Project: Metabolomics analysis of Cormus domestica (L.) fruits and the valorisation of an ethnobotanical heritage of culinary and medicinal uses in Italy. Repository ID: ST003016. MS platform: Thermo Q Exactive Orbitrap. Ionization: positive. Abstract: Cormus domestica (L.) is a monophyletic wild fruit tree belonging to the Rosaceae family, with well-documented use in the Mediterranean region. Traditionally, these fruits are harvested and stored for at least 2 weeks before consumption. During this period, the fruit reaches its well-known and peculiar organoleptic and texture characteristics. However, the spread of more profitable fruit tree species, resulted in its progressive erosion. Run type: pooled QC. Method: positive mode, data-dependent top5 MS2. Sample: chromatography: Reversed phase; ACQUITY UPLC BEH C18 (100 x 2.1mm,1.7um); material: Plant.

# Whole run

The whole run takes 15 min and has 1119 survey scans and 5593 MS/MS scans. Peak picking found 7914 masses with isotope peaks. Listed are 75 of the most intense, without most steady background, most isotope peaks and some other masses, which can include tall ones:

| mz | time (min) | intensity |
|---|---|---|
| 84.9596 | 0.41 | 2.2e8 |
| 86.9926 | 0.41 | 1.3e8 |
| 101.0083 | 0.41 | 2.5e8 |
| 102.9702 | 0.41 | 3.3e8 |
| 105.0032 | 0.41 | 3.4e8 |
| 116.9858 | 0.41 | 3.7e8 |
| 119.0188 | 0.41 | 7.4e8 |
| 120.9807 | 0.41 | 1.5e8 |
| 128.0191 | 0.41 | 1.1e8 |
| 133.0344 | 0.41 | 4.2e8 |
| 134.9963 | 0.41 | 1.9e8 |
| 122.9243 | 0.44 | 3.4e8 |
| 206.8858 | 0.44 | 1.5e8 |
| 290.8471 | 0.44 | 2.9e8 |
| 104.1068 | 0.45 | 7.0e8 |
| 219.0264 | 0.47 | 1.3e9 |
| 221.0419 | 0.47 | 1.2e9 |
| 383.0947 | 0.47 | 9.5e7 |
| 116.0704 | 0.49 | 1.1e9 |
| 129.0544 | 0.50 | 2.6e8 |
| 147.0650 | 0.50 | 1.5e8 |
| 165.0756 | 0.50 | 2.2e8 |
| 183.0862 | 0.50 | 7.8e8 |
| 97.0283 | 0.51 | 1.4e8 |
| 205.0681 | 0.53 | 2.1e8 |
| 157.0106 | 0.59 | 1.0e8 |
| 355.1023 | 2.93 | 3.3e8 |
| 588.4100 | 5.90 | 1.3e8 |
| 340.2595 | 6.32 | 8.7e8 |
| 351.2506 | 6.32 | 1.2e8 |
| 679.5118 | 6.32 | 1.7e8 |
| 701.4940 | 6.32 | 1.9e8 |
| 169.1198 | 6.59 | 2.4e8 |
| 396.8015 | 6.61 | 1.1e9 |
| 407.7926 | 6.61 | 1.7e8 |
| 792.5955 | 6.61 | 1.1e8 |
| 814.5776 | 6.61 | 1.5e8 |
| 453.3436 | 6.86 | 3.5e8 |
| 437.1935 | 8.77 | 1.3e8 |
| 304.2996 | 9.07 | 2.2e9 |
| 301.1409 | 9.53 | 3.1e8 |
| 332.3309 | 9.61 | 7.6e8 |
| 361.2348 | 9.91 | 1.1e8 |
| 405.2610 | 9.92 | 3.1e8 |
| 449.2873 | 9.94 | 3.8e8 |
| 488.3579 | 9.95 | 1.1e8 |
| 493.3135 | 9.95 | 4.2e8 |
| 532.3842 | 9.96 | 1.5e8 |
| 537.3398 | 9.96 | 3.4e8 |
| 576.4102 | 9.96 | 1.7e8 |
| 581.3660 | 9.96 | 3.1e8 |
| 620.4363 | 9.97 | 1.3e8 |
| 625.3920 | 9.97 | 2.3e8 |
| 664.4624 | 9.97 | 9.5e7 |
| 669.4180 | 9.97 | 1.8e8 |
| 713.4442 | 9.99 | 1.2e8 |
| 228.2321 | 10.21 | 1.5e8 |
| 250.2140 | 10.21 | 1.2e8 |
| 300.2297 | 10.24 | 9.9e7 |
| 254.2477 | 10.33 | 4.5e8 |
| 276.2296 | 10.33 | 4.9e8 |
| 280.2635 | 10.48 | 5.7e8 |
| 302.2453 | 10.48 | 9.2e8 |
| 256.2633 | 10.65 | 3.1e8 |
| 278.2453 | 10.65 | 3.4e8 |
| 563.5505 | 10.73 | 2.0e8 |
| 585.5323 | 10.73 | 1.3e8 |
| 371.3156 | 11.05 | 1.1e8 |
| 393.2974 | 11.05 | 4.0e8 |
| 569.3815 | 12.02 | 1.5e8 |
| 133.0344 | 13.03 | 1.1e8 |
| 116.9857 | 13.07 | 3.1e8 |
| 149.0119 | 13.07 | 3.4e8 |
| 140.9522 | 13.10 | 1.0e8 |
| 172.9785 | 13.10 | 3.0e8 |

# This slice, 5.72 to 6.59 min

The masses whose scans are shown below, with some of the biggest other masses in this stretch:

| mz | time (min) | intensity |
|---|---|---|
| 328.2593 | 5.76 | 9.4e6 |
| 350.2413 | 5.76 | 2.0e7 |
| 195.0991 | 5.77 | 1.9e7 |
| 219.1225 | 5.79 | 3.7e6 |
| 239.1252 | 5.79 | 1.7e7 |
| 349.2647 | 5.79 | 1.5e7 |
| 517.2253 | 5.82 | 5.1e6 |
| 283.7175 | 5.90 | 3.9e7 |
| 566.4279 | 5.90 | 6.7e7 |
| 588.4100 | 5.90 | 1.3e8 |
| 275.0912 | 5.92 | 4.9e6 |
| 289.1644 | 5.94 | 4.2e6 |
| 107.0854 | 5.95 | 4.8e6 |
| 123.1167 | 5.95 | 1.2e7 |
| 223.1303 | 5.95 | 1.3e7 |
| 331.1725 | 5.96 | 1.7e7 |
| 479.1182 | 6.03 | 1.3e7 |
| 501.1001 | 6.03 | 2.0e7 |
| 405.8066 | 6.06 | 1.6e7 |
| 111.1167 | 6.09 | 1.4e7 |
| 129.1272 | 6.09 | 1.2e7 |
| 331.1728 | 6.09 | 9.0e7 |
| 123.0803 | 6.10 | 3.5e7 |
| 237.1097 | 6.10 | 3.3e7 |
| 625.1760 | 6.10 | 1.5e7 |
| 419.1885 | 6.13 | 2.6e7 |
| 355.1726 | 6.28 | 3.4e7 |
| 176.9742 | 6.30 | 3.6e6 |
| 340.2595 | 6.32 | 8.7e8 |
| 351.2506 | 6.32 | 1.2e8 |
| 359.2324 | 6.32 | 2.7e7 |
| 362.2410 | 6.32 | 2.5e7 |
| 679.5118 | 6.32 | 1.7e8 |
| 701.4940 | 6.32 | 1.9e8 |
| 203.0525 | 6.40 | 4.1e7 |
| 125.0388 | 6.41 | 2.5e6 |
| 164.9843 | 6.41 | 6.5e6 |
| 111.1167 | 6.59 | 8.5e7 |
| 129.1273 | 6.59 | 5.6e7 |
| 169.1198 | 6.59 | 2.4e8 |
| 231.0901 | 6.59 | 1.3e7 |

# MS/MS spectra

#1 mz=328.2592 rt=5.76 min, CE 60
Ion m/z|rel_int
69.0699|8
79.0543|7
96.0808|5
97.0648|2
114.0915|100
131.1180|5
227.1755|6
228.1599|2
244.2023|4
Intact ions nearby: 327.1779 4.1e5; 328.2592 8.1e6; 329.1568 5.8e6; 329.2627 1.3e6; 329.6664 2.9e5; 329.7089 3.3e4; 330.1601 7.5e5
Likely formula C17H33N3O3 ([M+H]+, ion C17H34N3O3+). Estimated probability 0.92. Class: Fatty Acyls.
Fragment ions: 227.1755: C12H23N2O2+; 131.1180: C6H15N2O+; 114.0915: C6H12NO+; 96.0808: C6H10N+; 79.0543: C6H7+; 69.0699: C5H9+
Possible structures for C17H33N3O3 [M+H]+ (probability): CCCCC(=O)NCCCCCC(=O)NCCCCCC(N)=O (in silico) (0.15); other (0.85)

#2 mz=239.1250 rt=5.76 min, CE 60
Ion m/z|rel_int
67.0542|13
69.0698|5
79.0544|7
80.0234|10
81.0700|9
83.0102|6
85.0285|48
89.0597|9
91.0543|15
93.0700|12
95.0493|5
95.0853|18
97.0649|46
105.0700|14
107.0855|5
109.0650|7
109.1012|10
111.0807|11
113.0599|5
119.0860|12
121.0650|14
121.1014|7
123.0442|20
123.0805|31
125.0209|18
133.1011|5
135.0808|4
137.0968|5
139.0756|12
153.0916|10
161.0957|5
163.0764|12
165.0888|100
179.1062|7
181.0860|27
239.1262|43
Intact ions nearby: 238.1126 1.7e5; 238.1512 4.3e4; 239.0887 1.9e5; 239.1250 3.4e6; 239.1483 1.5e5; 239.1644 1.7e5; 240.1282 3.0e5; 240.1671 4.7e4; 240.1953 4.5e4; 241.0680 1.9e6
Ion formula C11H20NaO4+; adduct and structure open. This ion alone may not settle the call. Estimated probability 0.93.
Fragment ions: 239.1262: C11H20NaO4+ (precursor); 179.1062: C11H15O2+; 165.0888: C8H14NaO2+ loss of C3H6O2; 161.0957: C11H13O+; 153.0916: C9H13O2+; 139.0756: C8H11O2+; 137.0968: C9H13O+; 135.0808: C9H11O+; 133.1011: C10H13+; 125.0209: C4H6NaO3+; 123.0805: C8H11O+; 123.0442: C7H7O2+; 121.1014: C9H13+; 121.0650: C8H9O+; 119.0860: C9H11+; 113.0599: C6H9O2+; 111.0807: C7H11O+; 109.1012: C8H13+; 109.0650: C7H9O+; 107.0855: C8H11+; 105.0700: C8H9+; 97.0649: C6H9O+; 95.0853: C7H11+; 95.0493: C6H7O+; 93.0700: C7H9+; 91.0543: C7H7+; 89.0597: C4H9O2+; 85.0285: C4H5O2+; 83.0102: C2H4NaO2+; 81.0700: C6H9+; 79.0544: C6H7+; 69.0698: C5H9+; 67.0542: C5H7+

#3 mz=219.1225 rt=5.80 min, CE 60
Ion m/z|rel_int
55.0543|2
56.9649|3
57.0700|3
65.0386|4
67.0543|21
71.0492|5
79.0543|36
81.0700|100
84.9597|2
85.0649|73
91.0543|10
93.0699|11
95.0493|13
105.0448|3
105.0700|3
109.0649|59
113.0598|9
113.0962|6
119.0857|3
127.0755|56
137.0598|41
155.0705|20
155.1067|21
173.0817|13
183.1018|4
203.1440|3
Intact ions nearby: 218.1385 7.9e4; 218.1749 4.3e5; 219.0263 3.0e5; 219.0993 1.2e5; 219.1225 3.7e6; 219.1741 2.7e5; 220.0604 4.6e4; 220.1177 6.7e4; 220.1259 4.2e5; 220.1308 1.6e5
Likely formula C10H18O5 ([M+H]+, ion C10H19O5+). Estimated probability 1.00.
Fragment ions: 173.0817: C8H13O4+ loss of C2H6O; 155.1067: C9H15O2+ loss of CH2O2 + H2O; 155.0705: C8H11O3+; 137.0598: C8H9O2+; 127.0755: C7H11O2+ loss of C3H8O3; 113.0962: C7H13O+; 113.0598: C6H9O2+; 109.0649: C7H9O+; 95.0493: C6H7O+; 93.0699: C7H9+; 91.0543: C7H7+; 85.0649: C5H9O+; 81.0700: C6H9+; 79.0543: C6H7+; 71.0492: C4H7O+; 67.0543: C5H7+

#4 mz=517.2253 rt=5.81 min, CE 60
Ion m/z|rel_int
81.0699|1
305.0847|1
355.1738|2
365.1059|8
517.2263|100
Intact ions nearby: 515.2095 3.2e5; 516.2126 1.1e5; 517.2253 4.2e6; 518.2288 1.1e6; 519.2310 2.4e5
Likely formula C22H38O12 ([M+Na]+, ion C22H38NaO12+). Estimated probability 0.99.
Fragment ions: 517.2263: C22H38NaO12+ (precursor); 365.1059: C12H22NaO11+; 355.1738: C16H28NaO7+; 305.0847: C10H18NaO9+; 81.0699: C6H9+

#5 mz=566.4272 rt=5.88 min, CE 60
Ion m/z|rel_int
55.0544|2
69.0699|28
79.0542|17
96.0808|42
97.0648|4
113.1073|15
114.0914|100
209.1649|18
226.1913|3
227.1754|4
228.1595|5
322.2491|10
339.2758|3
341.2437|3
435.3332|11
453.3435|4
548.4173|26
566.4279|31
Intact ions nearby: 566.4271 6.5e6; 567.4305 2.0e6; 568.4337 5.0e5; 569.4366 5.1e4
Best ion formula, uncertain: C30H56N5O5+. Estimated probability 0.59. Class: Lactams.
Fragment ions: 566.4279: C30H56N5O5+ (precursor); 548.4173: C30H54N5O4+ loss of H2O; 435.3332: C24H43N4O3+; 322.2491: C18H32N3O2+; 228.1595: C12H22NO3+; 209.1649: C12H21N2O+; 114.0914: C6H12NO+; 113.1073: C6H13N2+; 96.0808: C6H10N+; 79.0542: C6H7+; 69.0699: C5H9+

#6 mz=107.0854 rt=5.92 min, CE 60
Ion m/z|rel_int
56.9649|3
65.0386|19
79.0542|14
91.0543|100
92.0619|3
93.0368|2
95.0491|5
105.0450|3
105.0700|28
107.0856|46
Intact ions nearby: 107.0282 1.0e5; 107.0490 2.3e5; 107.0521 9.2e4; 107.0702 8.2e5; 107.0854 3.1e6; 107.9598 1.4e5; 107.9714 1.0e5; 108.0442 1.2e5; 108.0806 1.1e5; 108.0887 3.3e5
Ion formula C8H11+; adduct and structure open. Estimated probability 1.00.
Fragment ions: 107.0856: C8H11+ (precursor); 91.0543: C7H7+ loss of CH4; 79.0542: C6H7+ loss of C2H4; 65.0386: C5H5+ loss of C3H6

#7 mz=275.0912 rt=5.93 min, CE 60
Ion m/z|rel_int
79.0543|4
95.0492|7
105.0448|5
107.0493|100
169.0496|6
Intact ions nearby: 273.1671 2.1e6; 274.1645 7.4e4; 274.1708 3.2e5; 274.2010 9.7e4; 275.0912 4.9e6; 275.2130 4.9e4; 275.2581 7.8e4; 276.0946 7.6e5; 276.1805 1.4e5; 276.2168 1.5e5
[M+H]+ of phloretin (C15H14O5); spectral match. O=C(CCc1ccc(O)cc1)c1c(O)cc(O)cc1O. Compound class: Linear 1,3-diarylpropanoids.
Fragment ions: 169.0496: C8H9O4+ (piece *CC(=O)c1c(O)cc(O)cc1O); 107.0493: C7H7O+ hydroxybenzyl; 79.0543: C6H7+

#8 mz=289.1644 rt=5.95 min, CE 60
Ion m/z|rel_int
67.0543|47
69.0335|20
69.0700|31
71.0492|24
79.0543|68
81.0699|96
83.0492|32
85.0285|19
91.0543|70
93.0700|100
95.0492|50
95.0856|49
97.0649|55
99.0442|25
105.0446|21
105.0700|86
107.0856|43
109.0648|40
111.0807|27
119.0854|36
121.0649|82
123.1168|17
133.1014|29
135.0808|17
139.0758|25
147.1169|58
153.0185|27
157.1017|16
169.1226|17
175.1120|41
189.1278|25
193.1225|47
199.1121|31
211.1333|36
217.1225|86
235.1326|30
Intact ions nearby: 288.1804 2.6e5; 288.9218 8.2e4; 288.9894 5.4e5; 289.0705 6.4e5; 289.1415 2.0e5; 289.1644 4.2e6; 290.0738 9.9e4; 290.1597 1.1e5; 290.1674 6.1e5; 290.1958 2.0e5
Likely formula C14H24O6 ([M+H]+, ion C14H25O6+). Estimated probability 0.94.
Fragment ions: 235.1326: C14H19O3+ loss of 3 H2O; 217.1225: C14H17O2+; 211.1333: C12H19O3+ loss of C2H6O3; 199.1121: C14H15O+; 193.1225: C12H17O2+; 189.1278: C13H17O+; 175.1120: C12H15O+; 169.1226: C10H17O2+; 157.1017: C12H13+; 153.0185: C7H5O4+; 147.1169: C11H15+; 139.0758: C8H11O2+; 135.0808: C9H11O+; 133.1014: C10H13+; 123.1168: C9H15+; 121.0649: C8H9O+; 119.0854: C9H11+; 111.0807: C7H11O+; 109.0648: C7H9O+; 107.0856: C8H11+; 105.0700: C8H9+; 99.0442: C5H7O2+; 97.0649: C6H9O+; 95.0856: C7H11+; 95.0492: C6H7O+; 93.0700: C7H9+; 91.0543: C7H7+; 85.0285: C4H5O2+; 83.0492: C5H7O+; 81.0699: C6H9+; 79.0543: C6H7+; 71.0492: C4H7O+; 69.0700: C5H9+; 69.0335: C4H5O+; 67.0543: C5H7+
Possible structures for C14H24O6 [M+H]+ (probability): 3,10-dihydroxy-4,9-dimethyldodec-6-enedioic acid, CC(CC=CCC(C)C(O)CC(=O)O)C(O)CC(=O)O (0.38); other (0.62)

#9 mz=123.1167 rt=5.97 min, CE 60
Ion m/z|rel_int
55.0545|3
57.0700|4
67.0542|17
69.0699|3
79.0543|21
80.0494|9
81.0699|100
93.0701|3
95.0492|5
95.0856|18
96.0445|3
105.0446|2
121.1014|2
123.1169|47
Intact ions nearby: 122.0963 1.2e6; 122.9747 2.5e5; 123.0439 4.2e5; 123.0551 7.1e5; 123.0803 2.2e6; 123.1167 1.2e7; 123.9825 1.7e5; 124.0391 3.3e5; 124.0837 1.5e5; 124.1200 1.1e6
Ion formula C9H15+; adduct and structure open. Estimated probability 1.00.
Fragment ions: 123.1169: C9H15+ (precursor); 95.0856: C7H11+ loss of C2H4; 81.0699: C6H9+ loss of C3H6; 79.0543: C6H7+ loss of C3H8; 67.0542: C5H7+ loss of C4H8; 57.0700: C4H9+ loss of C5H6

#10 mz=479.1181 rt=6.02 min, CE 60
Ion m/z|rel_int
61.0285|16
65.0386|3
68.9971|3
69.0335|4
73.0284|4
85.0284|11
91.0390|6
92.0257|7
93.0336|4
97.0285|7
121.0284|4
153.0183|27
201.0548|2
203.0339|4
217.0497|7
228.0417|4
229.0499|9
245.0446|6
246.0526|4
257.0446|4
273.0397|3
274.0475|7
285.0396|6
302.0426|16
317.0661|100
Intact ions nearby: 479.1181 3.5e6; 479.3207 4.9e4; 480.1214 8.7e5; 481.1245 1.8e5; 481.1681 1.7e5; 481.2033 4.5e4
C22H22O12, seen as [M+H]+. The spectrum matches Isorhamnetin-3-O-glucoside, COc1cc(-c2oc3cc(O)cc(O)c3c(=O)c2OC2OC(CO)C(O)C(O)C2O)ccc1O (MSI level 2). No standard was run, so an isomer is possible. Belongs to Phenylpropanoids and polyketides > Flavonoids.
Fragment ions: 317.0661: C16H13O7+; 302.0426: C15H10O7+•; 285.0396: C15H9O6+; 273.0397: C14H9O6+; 257.0446: C14H9O5+; 245.0446: C13H9O5+; 229.0499: C13H9O4+; 217.0497: C12H9O4+; 203.0339: C11H7O4+; 201.0548: C12H9O3+; 153.0183: C7H5O4+; 121.0284: C7H5O2+; 97.0285: C5H5O2+; 93.0336: C6H5O+; 91.0390: C3H7O3+; 85.0284: C4H5O2+; 73.0284: C3H5O2+; 69.0335: C4H5O+; 68.9971: C3HO2+; 65.0386: C5H5+; 61.0285: C2H5O2+

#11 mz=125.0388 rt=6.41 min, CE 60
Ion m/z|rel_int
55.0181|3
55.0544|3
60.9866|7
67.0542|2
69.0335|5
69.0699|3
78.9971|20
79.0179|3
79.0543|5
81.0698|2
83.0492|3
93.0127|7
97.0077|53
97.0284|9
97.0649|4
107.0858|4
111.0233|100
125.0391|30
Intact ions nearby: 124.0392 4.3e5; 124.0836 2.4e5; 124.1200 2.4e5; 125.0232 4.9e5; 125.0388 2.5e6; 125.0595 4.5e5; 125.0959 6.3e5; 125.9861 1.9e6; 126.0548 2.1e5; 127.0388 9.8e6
Likely aluminium adduct ion: AlC2H10O4+. Estimated probability 0.86.

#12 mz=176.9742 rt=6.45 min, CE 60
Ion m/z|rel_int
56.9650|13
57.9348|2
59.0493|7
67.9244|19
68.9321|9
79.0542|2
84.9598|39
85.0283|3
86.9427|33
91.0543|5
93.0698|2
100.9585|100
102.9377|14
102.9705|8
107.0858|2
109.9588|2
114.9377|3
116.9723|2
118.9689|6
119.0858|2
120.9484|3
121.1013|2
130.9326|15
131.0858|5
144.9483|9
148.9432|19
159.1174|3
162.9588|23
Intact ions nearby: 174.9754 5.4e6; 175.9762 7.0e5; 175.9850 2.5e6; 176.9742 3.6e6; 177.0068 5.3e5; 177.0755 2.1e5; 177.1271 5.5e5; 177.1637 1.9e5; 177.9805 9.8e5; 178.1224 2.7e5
Likely inorganic or metal-containing ion. Estimated probability 0.80.

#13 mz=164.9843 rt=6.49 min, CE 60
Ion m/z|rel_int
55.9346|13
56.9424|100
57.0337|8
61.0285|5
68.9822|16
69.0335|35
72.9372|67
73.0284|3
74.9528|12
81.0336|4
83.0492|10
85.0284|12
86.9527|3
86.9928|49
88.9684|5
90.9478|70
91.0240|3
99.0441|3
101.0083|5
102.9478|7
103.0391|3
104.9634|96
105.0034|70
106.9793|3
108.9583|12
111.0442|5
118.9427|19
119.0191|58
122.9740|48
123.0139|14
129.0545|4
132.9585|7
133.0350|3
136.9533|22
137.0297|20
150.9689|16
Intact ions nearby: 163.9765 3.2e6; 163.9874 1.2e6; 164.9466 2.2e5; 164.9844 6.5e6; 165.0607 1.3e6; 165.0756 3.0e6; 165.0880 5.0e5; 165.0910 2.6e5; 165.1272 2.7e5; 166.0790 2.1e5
Likely inorganic or metal-containing ion. Estimated probability 0.80.

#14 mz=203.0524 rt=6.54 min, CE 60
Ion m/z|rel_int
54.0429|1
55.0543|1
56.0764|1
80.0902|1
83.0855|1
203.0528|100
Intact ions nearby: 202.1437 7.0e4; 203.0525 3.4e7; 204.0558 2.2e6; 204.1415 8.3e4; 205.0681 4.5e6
Ion formula C6H12NaO6+; adduct and structure open. A better scan would help confirm this.

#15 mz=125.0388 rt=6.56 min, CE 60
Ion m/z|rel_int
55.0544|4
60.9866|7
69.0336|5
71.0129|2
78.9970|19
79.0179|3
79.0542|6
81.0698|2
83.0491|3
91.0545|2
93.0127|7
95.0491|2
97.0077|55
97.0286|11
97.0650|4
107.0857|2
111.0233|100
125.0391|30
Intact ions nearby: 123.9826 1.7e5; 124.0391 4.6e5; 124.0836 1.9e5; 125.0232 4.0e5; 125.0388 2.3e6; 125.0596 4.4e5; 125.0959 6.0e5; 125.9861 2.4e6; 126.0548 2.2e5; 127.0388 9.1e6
Likely aluminium adduct ion: AlC2H10O4+. Estimated probability 0.86.

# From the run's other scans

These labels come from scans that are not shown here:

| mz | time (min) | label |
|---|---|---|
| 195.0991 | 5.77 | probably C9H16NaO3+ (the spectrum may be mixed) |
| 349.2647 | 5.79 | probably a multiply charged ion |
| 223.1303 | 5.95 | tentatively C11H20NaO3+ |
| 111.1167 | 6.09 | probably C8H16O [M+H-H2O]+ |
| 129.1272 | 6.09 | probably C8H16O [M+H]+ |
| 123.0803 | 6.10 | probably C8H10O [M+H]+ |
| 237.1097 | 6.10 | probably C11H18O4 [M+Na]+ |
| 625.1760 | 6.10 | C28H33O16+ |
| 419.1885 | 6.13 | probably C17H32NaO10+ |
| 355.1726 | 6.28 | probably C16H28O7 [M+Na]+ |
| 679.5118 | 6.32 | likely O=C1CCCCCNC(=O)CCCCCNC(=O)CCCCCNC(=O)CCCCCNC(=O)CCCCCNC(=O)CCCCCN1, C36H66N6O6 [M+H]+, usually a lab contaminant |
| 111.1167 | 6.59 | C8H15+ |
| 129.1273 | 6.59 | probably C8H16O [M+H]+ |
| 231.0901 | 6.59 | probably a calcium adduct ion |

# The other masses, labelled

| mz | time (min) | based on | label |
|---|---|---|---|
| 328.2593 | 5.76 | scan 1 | probably C17H33N3O3 [M+H]+ |
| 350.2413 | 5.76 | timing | probably [M+Na]+ of the molecule that gives 328.2593 (C17H33N3O3) |
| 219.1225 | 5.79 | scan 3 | probably C10H18O5 [M+H]+ |
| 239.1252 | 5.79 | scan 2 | probably C11H20NaO4+ |
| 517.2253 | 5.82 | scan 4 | probably C22H38O12 [M+Na]+ |
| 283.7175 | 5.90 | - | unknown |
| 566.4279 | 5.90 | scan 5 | tentatively C30H56N5O5+ |
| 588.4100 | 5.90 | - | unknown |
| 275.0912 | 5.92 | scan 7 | putatively phloretin, C15H14O5 [M+H]+ |
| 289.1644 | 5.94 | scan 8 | probably C14H24O6 [M+H]+ |
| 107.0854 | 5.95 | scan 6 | C8H11+ |
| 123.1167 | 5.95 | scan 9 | C9H15+ |
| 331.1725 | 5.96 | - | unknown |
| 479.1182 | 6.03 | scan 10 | putatively Isorhamnetin-3-O-glucoside or an isomer, C22H22O12 [M+H]+ |
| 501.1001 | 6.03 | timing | probably [M+Na]+ of the molecule that gives 479.1182 (putatively Isorhamnetin-3-O-glucoside or an isomer) |
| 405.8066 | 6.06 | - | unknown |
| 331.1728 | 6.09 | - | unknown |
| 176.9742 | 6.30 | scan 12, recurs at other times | probably an inorganic or metal-containing ion (perhaps background, or a peak's tail) |
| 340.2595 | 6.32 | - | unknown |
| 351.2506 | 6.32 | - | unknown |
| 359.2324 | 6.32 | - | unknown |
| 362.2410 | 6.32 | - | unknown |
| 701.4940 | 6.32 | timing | probably [M+Na]+ of the molecule that gives 679.5118 (C36H66N6O6), usually a lab contaminant |
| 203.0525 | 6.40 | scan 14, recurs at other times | probably C6H12NaO6+ (perhaps background, or a peak's tail) |
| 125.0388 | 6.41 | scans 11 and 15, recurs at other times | probably an aluminium adduct ion (perhaps background, or a peak's tail) |
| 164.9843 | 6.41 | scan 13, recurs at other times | probably an inorganic or metal-containing ion (perhaps background, or a peak's tail) |
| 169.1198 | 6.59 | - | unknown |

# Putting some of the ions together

- At 5.76 min, 2 masses probably come from one molecule, C17H33N3O3: 328.2593 [M+H]+ and 350.2413 [M+Na]+.
- At 6.03 min, 2 masses probably come from one molecule, putatively Isorhamnetin-3-O-glucoside or an isomer (C22H22O12): 479.1182 [M+H]+ and 501.1001 [M+Na]+.
- At 6.32 min, 2 masses probably come from one molecule, likely O=C1CCCCCNC(=O)CCCCCNC(=O)CCCCCNC(=O)CCCCCNC(=O)CCCCCNC(=O)CCCCCN1 (C36H66N6O6), usually a lab contaminant: 679.5118 [M+H]+ and 701.4940 [M+Na]+.